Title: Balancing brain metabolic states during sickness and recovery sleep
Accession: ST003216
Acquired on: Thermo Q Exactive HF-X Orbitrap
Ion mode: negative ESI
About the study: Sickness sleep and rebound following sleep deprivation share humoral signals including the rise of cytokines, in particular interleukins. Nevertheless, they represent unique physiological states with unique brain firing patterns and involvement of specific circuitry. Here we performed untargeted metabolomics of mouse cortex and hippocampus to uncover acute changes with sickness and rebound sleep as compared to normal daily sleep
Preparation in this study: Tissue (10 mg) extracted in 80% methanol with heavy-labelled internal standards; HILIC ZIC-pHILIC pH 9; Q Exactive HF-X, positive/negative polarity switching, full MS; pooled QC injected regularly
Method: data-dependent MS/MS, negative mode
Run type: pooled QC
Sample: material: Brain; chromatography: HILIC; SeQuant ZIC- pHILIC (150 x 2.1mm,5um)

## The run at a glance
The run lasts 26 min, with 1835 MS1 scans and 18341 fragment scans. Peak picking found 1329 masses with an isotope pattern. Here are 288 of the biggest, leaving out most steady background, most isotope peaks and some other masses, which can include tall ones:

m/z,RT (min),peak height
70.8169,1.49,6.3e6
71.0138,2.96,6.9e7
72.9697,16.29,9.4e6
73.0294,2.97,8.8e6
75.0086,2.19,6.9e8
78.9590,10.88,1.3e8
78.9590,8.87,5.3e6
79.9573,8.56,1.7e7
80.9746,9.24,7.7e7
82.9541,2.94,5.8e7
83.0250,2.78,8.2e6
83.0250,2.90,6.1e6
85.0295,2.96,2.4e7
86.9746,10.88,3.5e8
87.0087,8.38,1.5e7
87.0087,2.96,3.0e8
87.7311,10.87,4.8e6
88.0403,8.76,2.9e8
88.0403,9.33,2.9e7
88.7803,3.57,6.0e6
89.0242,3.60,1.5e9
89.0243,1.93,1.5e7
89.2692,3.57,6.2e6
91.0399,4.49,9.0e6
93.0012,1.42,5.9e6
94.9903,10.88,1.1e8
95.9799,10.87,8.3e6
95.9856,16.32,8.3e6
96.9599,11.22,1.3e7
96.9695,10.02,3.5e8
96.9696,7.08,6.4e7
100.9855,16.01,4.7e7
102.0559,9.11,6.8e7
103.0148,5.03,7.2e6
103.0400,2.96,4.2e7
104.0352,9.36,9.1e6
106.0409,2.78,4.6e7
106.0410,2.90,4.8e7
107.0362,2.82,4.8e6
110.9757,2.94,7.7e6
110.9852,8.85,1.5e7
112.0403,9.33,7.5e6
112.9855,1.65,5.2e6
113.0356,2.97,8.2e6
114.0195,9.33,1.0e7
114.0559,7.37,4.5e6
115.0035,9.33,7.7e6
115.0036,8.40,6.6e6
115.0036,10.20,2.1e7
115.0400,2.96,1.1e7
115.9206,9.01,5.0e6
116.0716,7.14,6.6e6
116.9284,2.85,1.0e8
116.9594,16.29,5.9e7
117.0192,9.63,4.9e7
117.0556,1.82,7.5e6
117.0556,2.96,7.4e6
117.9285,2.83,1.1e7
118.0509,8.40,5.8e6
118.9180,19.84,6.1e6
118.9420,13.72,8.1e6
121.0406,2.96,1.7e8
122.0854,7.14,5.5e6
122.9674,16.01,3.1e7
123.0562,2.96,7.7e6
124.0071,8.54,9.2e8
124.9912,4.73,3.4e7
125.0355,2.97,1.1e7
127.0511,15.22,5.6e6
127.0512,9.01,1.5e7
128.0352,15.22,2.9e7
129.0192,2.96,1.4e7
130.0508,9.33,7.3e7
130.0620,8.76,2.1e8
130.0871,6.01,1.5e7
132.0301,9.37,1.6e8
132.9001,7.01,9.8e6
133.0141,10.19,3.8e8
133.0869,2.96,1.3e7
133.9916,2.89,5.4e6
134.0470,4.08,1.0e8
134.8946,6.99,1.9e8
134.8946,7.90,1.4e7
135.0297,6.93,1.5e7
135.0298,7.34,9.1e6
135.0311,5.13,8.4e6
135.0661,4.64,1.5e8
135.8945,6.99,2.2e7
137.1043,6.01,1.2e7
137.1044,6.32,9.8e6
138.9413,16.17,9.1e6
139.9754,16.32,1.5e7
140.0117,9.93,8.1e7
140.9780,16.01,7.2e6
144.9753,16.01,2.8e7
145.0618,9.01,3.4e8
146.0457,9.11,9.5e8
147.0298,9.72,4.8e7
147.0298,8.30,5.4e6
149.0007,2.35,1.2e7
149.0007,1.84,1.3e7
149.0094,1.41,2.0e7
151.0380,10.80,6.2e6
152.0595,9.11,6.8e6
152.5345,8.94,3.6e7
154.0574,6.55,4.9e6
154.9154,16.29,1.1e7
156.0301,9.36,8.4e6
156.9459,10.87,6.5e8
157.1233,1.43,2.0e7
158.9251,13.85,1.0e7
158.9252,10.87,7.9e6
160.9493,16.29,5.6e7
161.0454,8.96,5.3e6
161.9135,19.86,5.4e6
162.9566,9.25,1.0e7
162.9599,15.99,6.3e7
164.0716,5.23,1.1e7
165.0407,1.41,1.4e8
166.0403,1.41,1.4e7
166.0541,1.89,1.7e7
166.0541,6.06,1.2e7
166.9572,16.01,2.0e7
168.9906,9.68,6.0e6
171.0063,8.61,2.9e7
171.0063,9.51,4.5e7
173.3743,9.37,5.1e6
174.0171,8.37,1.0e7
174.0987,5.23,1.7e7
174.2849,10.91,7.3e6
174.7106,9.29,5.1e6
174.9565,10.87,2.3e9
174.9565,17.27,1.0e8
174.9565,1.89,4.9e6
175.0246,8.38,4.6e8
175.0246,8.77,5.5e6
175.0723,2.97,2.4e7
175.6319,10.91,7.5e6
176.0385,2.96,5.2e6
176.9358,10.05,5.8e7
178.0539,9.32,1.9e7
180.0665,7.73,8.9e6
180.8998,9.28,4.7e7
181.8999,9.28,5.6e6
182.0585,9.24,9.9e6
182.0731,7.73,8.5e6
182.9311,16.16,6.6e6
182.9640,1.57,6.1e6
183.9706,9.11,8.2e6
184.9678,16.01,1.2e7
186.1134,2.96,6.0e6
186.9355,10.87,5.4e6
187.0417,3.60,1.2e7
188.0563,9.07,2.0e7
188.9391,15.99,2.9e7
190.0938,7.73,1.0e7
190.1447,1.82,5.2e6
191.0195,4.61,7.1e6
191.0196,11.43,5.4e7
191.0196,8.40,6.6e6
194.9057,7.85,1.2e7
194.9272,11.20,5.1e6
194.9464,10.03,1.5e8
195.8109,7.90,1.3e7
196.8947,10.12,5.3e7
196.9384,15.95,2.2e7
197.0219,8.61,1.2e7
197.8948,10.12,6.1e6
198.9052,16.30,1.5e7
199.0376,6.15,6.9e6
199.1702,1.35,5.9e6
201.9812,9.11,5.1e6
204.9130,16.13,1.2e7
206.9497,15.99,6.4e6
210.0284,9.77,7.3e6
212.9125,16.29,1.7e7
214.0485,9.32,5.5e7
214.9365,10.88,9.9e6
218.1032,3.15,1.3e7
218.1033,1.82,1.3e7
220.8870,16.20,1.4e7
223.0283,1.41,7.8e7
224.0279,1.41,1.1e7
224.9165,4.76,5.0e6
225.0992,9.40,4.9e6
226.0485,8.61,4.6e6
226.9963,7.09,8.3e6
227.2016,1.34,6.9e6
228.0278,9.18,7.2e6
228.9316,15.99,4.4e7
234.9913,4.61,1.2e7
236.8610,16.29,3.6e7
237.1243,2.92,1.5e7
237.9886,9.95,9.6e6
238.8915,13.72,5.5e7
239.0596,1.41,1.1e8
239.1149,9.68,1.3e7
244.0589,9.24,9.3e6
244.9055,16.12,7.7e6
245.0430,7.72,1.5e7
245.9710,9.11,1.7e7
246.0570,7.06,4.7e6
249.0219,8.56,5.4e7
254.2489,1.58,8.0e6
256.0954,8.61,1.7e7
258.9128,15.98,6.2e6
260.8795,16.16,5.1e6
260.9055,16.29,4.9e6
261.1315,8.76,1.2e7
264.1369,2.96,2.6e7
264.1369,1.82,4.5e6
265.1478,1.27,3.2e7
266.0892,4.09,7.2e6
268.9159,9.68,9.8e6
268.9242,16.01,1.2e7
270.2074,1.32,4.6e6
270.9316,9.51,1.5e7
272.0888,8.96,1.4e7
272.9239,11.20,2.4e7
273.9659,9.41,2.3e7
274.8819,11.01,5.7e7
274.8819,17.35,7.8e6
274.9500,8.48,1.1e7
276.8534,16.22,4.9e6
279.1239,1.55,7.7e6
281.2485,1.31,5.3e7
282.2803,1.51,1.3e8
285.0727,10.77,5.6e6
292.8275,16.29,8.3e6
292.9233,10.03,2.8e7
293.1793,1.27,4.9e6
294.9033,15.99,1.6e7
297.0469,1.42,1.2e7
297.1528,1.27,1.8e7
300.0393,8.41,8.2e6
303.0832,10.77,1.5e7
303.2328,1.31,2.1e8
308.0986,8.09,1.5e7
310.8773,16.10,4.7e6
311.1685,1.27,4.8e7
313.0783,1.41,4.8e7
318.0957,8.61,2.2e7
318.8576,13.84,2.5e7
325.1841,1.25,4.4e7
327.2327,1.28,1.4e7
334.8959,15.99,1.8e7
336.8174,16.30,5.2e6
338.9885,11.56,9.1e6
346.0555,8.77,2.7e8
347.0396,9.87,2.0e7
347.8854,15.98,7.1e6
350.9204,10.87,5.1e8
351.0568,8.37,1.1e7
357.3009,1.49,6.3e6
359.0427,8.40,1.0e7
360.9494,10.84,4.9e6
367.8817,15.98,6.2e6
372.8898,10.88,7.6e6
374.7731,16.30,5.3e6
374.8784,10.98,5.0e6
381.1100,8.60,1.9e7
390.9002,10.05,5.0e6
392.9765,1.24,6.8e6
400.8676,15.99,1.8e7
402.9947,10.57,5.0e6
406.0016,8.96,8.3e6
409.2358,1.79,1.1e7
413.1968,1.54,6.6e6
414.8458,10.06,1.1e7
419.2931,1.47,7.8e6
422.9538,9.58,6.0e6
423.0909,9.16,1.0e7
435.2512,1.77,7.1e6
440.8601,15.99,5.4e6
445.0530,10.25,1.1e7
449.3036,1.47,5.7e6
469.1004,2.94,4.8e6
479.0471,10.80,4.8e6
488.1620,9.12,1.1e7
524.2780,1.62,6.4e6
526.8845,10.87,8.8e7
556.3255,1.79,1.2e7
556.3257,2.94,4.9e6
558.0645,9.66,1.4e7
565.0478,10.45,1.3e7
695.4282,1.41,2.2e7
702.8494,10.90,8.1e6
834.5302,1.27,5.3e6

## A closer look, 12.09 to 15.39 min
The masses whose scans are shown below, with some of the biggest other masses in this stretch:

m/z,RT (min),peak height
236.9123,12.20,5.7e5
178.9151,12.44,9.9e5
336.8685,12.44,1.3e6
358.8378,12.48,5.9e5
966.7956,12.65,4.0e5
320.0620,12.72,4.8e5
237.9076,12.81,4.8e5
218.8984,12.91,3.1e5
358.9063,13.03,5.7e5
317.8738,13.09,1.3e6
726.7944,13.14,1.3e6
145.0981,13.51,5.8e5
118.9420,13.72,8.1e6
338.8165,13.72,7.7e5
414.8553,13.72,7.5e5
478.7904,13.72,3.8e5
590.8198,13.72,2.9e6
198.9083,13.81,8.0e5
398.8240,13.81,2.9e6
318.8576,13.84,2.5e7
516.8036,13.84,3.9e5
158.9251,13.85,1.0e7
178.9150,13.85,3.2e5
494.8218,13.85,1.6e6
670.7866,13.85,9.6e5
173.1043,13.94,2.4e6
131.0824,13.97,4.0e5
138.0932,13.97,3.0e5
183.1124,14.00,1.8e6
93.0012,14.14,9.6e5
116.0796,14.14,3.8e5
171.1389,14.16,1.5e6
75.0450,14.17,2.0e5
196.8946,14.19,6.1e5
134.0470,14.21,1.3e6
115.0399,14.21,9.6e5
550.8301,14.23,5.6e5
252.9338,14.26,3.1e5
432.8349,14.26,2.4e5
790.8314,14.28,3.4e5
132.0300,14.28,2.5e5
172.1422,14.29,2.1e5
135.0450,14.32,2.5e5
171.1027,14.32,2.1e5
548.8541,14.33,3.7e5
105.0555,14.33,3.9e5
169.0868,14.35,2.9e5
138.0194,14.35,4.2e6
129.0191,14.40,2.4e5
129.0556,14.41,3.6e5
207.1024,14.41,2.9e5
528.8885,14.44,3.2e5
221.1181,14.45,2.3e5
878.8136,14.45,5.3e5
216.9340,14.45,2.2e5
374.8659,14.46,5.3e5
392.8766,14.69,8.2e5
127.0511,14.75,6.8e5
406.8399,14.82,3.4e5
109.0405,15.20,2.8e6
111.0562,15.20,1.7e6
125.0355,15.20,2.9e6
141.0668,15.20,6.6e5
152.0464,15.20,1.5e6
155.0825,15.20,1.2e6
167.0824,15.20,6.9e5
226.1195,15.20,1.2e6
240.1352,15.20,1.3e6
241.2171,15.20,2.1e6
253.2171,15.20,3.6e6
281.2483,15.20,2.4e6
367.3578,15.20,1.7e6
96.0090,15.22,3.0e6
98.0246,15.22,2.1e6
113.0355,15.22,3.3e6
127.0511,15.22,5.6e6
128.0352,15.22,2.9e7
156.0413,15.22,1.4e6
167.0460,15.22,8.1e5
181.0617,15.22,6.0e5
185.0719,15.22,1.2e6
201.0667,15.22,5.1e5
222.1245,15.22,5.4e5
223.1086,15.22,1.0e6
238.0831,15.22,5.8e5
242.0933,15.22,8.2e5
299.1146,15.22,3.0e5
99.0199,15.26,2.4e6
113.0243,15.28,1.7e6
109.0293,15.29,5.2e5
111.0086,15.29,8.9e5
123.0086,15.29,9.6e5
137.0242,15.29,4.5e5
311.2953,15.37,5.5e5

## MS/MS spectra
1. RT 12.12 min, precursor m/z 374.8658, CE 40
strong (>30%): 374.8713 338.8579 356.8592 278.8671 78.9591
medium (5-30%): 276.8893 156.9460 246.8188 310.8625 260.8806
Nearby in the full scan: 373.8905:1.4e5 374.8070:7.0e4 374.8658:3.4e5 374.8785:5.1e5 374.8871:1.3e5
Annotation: Reads as inorganic or metal-containing ion. The spectrum may be mixed.

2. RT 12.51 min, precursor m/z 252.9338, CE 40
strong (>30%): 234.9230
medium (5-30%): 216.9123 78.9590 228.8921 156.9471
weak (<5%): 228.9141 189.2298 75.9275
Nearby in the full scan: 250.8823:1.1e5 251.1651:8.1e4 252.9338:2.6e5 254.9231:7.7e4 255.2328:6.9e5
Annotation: Reads as inorganic or metal-containing ion.

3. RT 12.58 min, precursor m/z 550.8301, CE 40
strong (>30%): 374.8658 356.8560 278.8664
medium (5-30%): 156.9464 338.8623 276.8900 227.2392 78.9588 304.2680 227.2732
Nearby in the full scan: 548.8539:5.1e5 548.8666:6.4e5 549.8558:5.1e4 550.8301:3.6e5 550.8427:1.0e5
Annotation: Reads as inorganic or metal-containing ion.

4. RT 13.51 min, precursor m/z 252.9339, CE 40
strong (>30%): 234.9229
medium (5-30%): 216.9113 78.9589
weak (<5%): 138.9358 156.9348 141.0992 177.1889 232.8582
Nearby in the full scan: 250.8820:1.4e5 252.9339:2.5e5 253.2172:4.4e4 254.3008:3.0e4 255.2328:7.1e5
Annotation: Reads as inorganic or metal-containing ion.

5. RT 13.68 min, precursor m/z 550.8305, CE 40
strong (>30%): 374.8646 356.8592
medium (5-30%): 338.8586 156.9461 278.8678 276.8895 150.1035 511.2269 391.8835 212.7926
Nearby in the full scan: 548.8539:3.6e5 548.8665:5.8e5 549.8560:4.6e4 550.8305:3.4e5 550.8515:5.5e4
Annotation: Reads as inorganic or metal-containing ion.

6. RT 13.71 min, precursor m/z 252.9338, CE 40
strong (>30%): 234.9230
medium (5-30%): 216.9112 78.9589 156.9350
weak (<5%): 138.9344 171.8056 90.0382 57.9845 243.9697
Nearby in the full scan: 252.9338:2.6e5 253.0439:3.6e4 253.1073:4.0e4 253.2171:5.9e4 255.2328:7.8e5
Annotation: Reads as inorganic or metal-containing ion.

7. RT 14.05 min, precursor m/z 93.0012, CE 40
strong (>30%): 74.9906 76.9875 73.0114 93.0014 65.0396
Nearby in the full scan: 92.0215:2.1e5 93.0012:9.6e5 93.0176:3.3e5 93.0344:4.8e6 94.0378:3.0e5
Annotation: Precursor loses H2O to 74.9906. Ion formula probably C2H5O2S-. Another ion of the same compound would help confirm this. The spectrum may be mixed.

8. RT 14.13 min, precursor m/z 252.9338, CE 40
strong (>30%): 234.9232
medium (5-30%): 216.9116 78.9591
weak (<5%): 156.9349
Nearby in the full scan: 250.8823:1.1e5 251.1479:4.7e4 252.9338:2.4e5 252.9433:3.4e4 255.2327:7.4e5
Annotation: Reads as inorganic or metal-containing ion.

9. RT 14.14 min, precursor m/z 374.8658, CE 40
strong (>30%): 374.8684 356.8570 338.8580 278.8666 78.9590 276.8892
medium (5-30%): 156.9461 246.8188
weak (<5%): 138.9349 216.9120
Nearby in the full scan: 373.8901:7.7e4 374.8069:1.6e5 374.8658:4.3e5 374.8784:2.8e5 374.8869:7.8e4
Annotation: Reads as inorganic or metal-containing ion. The spectrum may be mixed.

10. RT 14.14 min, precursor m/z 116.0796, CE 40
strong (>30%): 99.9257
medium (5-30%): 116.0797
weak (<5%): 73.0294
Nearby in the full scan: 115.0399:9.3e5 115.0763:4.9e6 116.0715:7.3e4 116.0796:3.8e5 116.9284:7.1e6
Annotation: Ion formula probably C6H11O2-. What was isolated is the M+1 isotope of that ion.

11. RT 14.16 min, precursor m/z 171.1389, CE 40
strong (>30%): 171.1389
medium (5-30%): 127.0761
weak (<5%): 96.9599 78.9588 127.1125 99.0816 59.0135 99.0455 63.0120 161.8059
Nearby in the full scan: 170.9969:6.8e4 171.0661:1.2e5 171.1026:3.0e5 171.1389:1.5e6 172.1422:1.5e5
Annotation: Ion C10H19O2-, likely [M-H]- of C10H20O2; structure open.

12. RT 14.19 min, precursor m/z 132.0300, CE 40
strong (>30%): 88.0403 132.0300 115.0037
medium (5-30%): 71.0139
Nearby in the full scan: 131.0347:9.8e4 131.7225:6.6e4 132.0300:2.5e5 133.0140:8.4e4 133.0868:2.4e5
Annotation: Ion formula C4H6NO4-; adduct and structure open. Class: Carboxylic acids and derivatives.

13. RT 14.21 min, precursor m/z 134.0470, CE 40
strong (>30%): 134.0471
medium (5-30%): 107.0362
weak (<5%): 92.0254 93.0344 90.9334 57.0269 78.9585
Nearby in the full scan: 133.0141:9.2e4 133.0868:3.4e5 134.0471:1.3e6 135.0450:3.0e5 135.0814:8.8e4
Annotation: Assigned product ions: 107.0362 C4H3N4-, 92.0254 C4H2N3-. Ion formula C5H4N5-; adduct and structure open.

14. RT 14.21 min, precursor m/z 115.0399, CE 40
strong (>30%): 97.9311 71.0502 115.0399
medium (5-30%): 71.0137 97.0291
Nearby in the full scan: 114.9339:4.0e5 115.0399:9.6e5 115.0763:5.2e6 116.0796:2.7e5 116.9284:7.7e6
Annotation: Precursor loses CO2 to 71.0502. Fragments: 97.0291 C5H5O2-, 71.0502 C4H7O-, 71.0137 C3H3O2-. Ion C5H7O3-, likely [M-H]- of C5H8O3; structure open. The spectrum may be mixed.
Candidates for C5H8O3 [M-H]-, with the chance of each: 5-oxopentanoate, O=CCCCC(=O)O, p=0.15; 4-hydroxypent-2-enoic acid, CC(O)C=CC(=O)O, p=0.07; 3-hydroxypent-3-enoic acid, CC=C(O)CC(=O)O, p=0.07; something else, p=0.71

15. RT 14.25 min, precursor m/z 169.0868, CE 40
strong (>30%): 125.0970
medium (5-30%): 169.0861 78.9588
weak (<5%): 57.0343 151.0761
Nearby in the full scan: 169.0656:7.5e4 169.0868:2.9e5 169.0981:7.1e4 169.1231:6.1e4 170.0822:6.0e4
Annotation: Ion C9H13O3-, likely [M-H]- of C9H14O3; structure open.

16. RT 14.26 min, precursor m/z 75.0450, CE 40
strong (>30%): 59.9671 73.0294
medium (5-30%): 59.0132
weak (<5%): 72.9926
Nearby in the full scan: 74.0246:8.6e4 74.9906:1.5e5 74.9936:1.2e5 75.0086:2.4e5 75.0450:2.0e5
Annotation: Ion C3H7O2-, likely [M-H]- of C3H8O2; structure open. The spectrum may be mixed.

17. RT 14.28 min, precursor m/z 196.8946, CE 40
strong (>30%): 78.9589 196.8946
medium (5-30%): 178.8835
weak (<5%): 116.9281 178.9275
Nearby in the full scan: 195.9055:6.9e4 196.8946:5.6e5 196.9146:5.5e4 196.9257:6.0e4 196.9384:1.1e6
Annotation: Reads as inorganic or metal-containing ion. The spectrum may be mixed.

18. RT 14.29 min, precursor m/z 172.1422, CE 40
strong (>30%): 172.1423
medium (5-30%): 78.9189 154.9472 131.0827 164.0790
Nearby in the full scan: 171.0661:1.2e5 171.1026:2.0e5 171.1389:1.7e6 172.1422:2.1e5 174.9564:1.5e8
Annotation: Ion formula C10H19O2-; adduct and structure open. What was isolated is the M+1 isotope of that ion.

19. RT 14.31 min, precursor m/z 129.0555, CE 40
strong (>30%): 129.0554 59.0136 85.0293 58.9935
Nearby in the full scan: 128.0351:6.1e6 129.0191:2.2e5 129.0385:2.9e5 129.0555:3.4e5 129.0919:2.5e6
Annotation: Ion formula C6H9O3-; adduct and structure open.

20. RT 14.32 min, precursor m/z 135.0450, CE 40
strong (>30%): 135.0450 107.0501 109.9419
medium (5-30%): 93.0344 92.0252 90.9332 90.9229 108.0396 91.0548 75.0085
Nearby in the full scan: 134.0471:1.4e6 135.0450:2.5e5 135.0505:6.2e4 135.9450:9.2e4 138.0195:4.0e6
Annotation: Precursor loses CO to 107.0501, C2H2O to 93.0344. Fragments: 107.0501 C7H7O-, 93.0344 C6H5O-, 91.0548 C7H7-. Ion C8H7O2-, likely [M-H]- of C8H8O2; structure open. The spectrum may be mixed.

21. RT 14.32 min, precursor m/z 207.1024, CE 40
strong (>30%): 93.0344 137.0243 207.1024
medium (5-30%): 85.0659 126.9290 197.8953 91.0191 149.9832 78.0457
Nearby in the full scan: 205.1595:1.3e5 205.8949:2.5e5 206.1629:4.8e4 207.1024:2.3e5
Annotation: Assigned ions: 137.0243 C7H5O3-, 93.0344 C6H5O-. Ion C12H15O3-, likely [M-H]- of C12H16O3; structure open. Class: Benzene and substituted derivatives.
Candidates for C12H16O3 [M-H]-, with the chance of each: Isoamyl salicylate, CC(C)CCOC(=O)c1ccccc1O, p=0.32; Amyl salicylate, CCCCCOC(=O)c1ccccc1O, p=0.21; 2-methylbutyl 2-hydroxybenzoate, CCC(C)COC(=O)c1ccccc1O, p=0.04; something else, p=0.43

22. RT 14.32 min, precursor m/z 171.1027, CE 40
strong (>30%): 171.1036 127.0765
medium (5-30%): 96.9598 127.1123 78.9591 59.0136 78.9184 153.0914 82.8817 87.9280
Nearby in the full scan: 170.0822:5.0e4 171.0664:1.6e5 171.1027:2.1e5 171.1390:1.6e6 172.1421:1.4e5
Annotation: Fragment formulas: 153.0914 C9H13O2-, 127.1123 C8H15O-, 127.0765 C7H11O2-, 59.0136 C2H3O2-. Ion formula C9H15O3-; adduct and structure open.

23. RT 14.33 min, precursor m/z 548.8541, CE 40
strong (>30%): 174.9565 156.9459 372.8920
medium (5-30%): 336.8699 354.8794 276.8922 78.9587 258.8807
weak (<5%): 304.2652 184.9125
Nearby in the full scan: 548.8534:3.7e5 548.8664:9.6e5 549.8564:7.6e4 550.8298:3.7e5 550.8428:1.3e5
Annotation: Reads as inorganic or metal-containing ion. The spectrum may be mixed.

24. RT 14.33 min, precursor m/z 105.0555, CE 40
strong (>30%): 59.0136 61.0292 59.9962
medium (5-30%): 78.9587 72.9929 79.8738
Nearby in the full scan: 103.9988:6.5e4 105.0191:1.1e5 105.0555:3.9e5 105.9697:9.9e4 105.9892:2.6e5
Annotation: Precursor loses C2H6O to 59.0136. [M-H]- of C4H10O3; a weak lead is Diethylene glycol, OCCOCCO or something close to it. Class: Organooxygen compounds.
Candidates for C4H10O3 [M-H]-, with the chance of each: Diethylene glycol, OCCOCCO, p=0.49; something else, p=0.51

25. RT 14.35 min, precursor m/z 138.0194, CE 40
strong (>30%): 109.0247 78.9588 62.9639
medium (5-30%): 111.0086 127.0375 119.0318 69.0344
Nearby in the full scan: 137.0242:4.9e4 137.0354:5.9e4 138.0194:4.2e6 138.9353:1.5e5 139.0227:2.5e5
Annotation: Precursor loses HCN to 111.0086. Ion C6H4NO3-, likely [M-H]- of C6H5NO3; structure open. Much of the strong signal is not assigned to this ion.

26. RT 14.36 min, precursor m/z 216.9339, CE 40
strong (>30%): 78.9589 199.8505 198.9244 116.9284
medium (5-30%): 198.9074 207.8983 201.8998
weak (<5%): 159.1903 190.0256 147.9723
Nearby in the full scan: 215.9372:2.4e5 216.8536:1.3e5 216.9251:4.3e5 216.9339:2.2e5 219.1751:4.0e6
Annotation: Reads as inorganic or metal-containing ion. The spectrum may be mixed.

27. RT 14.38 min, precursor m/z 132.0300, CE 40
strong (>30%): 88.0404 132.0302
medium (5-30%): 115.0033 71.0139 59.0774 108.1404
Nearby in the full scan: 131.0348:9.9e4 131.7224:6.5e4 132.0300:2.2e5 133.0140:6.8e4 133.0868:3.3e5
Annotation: Assigned product ions: 115.0033 C4H3O4-, 88.0404 C3H6NO2-, 71.0139 C3H3O2-. Ion formula C4H6NO4-; adduct and structure open. Class: Carboxylic acids and derivatives.

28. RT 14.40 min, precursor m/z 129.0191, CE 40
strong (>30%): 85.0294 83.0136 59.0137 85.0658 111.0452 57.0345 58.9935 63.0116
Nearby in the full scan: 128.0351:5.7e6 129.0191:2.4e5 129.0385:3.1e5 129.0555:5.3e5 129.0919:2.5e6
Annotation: Assigned product ions: 85.0294 C4H5O2-, 83.0136 C4H3O2-, 59.0137 C2H3O2-. Ion formula C5H5O4-; adduct and structure open.

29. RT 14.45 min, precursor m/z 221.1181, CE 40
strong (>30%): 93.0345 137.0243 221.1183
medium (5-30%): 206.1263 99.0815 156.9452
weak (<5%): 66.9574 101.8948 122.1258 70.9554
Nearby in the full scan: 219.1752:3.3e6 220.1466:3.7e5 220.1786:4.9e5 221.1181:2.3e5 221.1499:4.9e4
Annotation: Fragment formulas: 137.0243 C7H5O3-, 99.0815 C6H11O-, 93.0345 C6H5O-. [M-H]- of C13H18O3; a weak lead is Hexyl salicylate, CCCCCCOC(=O)c1ccccc1O or something close to it. Class: Benzene and substituted derivatives.
Candidates for C13H18O3 [M-H]-, with the chance of each: Hexyl salicylate, CCCCCCOC(=O)c1ccccc1O, p=0.39; something else, p=0.61

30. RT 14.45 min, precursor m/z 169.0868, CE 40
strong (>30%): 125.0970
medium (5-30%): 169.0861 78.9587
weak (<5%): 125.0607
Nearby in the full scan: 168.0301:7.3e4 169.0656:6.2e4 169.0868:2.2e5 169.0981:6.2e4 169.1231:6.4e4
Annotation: Fragments: 125.0970 C8H13O-, 125.0607 C7H9O2-. Ion C9H13O3-, likely [M-H]- of C9H14O3; structure open.

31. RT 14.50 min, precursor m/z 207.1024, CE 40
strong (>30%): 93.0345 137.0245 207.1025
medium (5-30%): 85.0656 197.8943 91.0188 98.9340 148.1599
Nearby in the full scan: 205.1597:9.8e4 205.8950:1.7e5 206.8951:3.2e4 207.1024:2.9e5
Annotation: Ion C12H15O3-, likely [M-H]- of C12H16O3; structure open. Class: Benzene and substituted derivatives.
Candidates for C12H16O3 [M-H]-, with the chance of each: Isoamyl salicylate, CC(C)CCOC(=O)c1ccccc1O, p=0.32; Amyl salicylate, CCCCCOC(=O)c1ccccc1O, p=0.21; 2-methylbutyl 2-hydroxybenzoate, CCC(C)COC(=O)c1ccccc1O, p=0.04; something else, p=0.43

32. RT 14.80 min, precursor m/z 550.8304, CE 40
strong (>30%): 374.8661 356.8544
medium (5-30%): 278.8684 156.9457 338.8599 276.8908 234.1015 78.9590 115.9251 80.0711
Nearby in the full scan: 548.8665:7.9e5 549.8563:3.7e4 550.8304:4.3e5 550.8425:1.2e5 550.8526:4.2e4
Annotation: Reads as inorganic or metal-containing ion.

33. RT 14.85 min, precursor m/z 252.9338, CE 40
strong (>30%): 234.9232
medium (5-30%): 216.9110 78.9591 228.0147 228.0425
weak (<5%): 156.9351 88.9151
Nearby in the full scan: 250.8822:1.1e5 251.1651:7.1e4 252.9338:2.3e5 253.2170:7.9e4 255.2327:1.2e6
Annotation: Reads as inorganic or metal-containing ion.

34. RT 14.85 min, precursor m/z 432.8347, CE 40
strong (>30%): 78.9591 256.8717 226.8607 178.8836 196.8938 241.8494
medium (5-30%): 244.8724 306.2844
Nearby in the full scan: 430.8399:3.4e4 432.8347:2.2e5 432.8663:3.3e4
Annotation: Reads as inorganic or metal-containing ion.

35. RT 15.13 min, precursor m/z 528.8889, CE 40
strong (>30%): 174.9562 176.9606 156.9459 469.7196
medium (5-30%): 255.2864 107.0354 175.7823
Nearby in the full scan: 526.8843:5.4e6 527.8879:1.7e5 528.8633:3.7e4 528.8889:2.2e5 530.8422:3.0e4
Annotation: Reads as inorganic or metal-containing ion.

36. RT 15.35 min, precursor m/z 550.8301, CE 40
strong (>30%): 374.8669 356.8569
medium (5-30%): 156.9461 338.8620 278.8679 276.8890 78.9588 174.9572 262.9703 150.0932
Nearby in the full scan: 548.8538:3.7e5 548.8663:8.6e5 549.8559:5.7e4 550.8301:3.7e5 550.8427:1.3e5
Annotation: Reads as inorganic or metal-containing ion.

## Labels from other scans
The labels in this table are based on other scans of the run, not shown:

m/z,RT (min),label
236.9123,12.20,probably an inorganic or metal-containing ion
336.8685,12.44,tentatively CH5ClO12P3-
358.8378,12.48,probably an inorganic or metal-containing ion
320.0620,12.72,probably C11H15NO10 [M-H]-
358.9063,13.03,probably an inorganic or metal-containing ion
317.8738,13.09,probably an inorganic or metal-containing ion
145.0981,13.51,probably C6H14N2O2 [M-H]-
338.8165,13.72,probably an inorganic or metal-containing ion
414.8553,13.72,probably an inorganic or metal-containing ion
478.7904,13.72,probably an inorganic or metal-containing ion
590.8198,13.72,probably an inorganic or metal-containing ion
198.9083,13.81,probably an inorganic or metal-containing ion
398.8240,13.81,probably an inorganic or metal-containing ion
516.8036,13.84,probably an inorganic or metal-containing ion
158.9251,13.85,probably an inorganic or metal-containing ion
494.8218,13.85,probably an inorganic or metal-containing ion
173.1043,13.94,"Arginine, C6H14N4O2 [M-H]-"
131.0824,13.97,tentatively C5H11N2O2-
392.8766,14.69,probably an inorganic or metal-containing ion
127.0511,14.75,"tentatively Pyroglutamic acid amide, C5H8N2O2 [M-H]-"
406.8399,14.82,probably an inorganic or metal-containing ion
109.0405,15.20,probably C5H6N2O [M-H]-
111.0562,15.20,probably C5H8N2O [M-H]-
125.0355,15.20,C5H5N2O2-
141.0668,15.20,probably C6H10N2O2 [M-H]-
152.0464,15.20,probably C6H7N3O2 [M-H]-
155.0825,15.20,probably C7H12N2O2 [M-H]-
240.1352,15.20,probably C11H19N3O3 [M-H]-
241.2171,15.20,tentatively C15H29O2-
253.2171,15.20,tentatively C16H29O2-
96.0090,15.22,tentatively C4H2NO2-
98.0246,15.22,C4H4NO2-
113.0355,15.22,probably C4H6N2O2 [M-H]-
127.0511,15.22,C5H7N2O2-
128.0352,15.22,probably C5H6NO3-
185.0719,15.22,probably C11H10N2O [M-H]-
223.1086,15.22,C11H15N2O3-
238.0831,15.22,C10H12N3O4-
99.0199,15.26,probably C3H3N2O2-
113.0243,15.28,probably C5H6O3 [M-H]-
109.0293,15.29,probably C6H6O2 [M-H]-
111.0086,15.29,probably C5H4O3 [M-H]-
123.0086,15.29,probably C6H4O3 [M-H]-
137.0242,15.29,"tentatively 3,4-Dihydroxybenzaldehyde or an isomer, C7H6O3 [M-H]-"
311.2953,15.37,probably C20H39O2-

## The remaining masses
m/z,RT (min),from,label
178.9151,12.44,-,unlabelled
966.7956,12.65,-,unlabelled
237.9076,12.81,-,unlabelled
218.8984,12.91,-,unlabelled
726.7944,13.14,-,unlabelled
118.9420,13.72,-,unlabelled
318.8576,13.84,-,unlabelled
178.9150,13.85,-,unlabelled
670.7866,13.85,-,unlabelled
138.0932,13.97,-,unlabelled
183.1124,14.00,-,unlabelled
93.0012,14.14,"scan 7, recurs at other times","tentatively C2H5O2S- (the spectrum may be mixed) (perhaps background, or a peak's tail)"
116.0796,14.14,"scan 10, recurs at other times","perhaps an isotope peak of C6H11O2- (perhaps background, or a peak's tail)"
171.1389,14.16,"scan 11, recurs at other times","probably C10H20O2 [M-H]- (perhaps background, or a peak's tail)"
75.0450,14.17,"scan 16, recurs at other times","probably C3H8O2 [M-H]- (the spectrum may be mixed) (perhaps background, or a peak's tail)"
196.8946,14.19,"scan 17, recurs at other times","probably an inorganic or metal-containing ion (perhaps background, or a peak's tail)"
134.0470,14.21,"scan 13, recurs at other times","C5H4N5- (perhaps background, or a peak's tail)"
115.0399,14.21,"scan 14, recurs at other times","probably C5H8O3 [M-H]- (the spectrum may be mixed) (perhaps background, or a peak's tail)"
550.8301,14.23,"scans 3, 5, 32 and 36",probably an inorganic or metal-containing ion
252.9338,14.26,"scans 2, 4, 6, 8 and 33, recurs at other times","probably an inorganic or metal-containing ion (perhaps background, or a peak's tail)"
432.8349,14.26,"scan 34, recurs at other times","probably an inorganic or metal-containing ion (perhaps background, or a peak's tail)"
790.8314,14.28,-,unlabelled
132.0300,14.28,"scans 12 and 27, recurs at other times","C4H6NO4- (perhaps background, or a peak's tail)"
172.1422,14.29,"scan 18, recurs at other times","perhaps an isotope peak of C10H19O2- (perhaps background, or a peak's tail)"
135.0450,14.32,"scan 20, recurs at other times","probably C8H8O2 [M-H]- (the spectrum may be mixed) (perhaps background, or a peak's tail)"
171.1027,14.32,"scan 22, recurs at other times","C9H15O3- (perhaps background, or a peak's tail)"
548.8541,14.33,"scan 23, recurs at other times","probably an inorganic or metal-containing ion (perhaps background, or a peak's tail)"
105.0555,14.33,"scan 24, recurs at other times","tentatively Diethylene glycol or an isomer, C4H10O3 [M-H]-, usually a lab contaminant (perhaps background, or a peak's tail)"
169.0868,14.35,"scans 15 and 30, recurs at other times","probably C9H14O3 [M-H]- (perhaps background, or a peak's tail)"
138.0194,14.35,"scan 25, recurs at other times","probably C6H5NO3 [M-H]- (the spectrum may be mixed) (perhaps background, or a peak's tail)"
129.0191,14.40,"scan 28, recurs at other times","C5H5O4- (perhaps background, or a peak's tail)"
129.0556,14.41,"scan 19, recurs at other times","C6H9O3- (perhaps background, or a peak's tail)"
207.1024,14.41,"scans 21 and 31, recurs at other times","probably C12H16O3 [M-H]- (perhaps background, or a peak's tail)"
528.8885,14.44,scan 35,probably an inorganic or metal-containing ion
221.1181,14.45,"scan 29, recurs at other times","tentatively Hexyl salicylate or an isomer, C13H18O3 [M-H]- (perhaps background, or a peak's tail)"
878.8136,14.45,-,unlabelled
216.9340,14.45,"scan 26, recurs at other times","probably an inorganic or metal-containing ion (perhaps background, or a peak's tail)"
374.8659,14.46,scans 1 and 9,probably an inorganic or metal-containing ion
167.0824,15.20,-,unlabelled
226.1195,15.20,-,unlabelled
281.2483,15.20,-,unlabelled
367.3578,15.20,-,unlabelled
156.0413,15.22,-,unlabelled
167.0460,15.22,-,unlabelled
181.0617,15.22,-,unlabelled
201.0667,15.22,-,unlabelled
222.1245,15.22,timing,probably [M-H-H2O]- of the molecule that gives 240.1352 (C11H19N3O3)
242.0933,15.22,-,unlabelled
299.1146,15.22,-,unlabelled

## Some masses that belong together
- At 15.20 min, 2 masses probably come from one molecule, C11H19N3O3: 240.1352 [M-H]- and 222.1245 [M-H-H2O]-.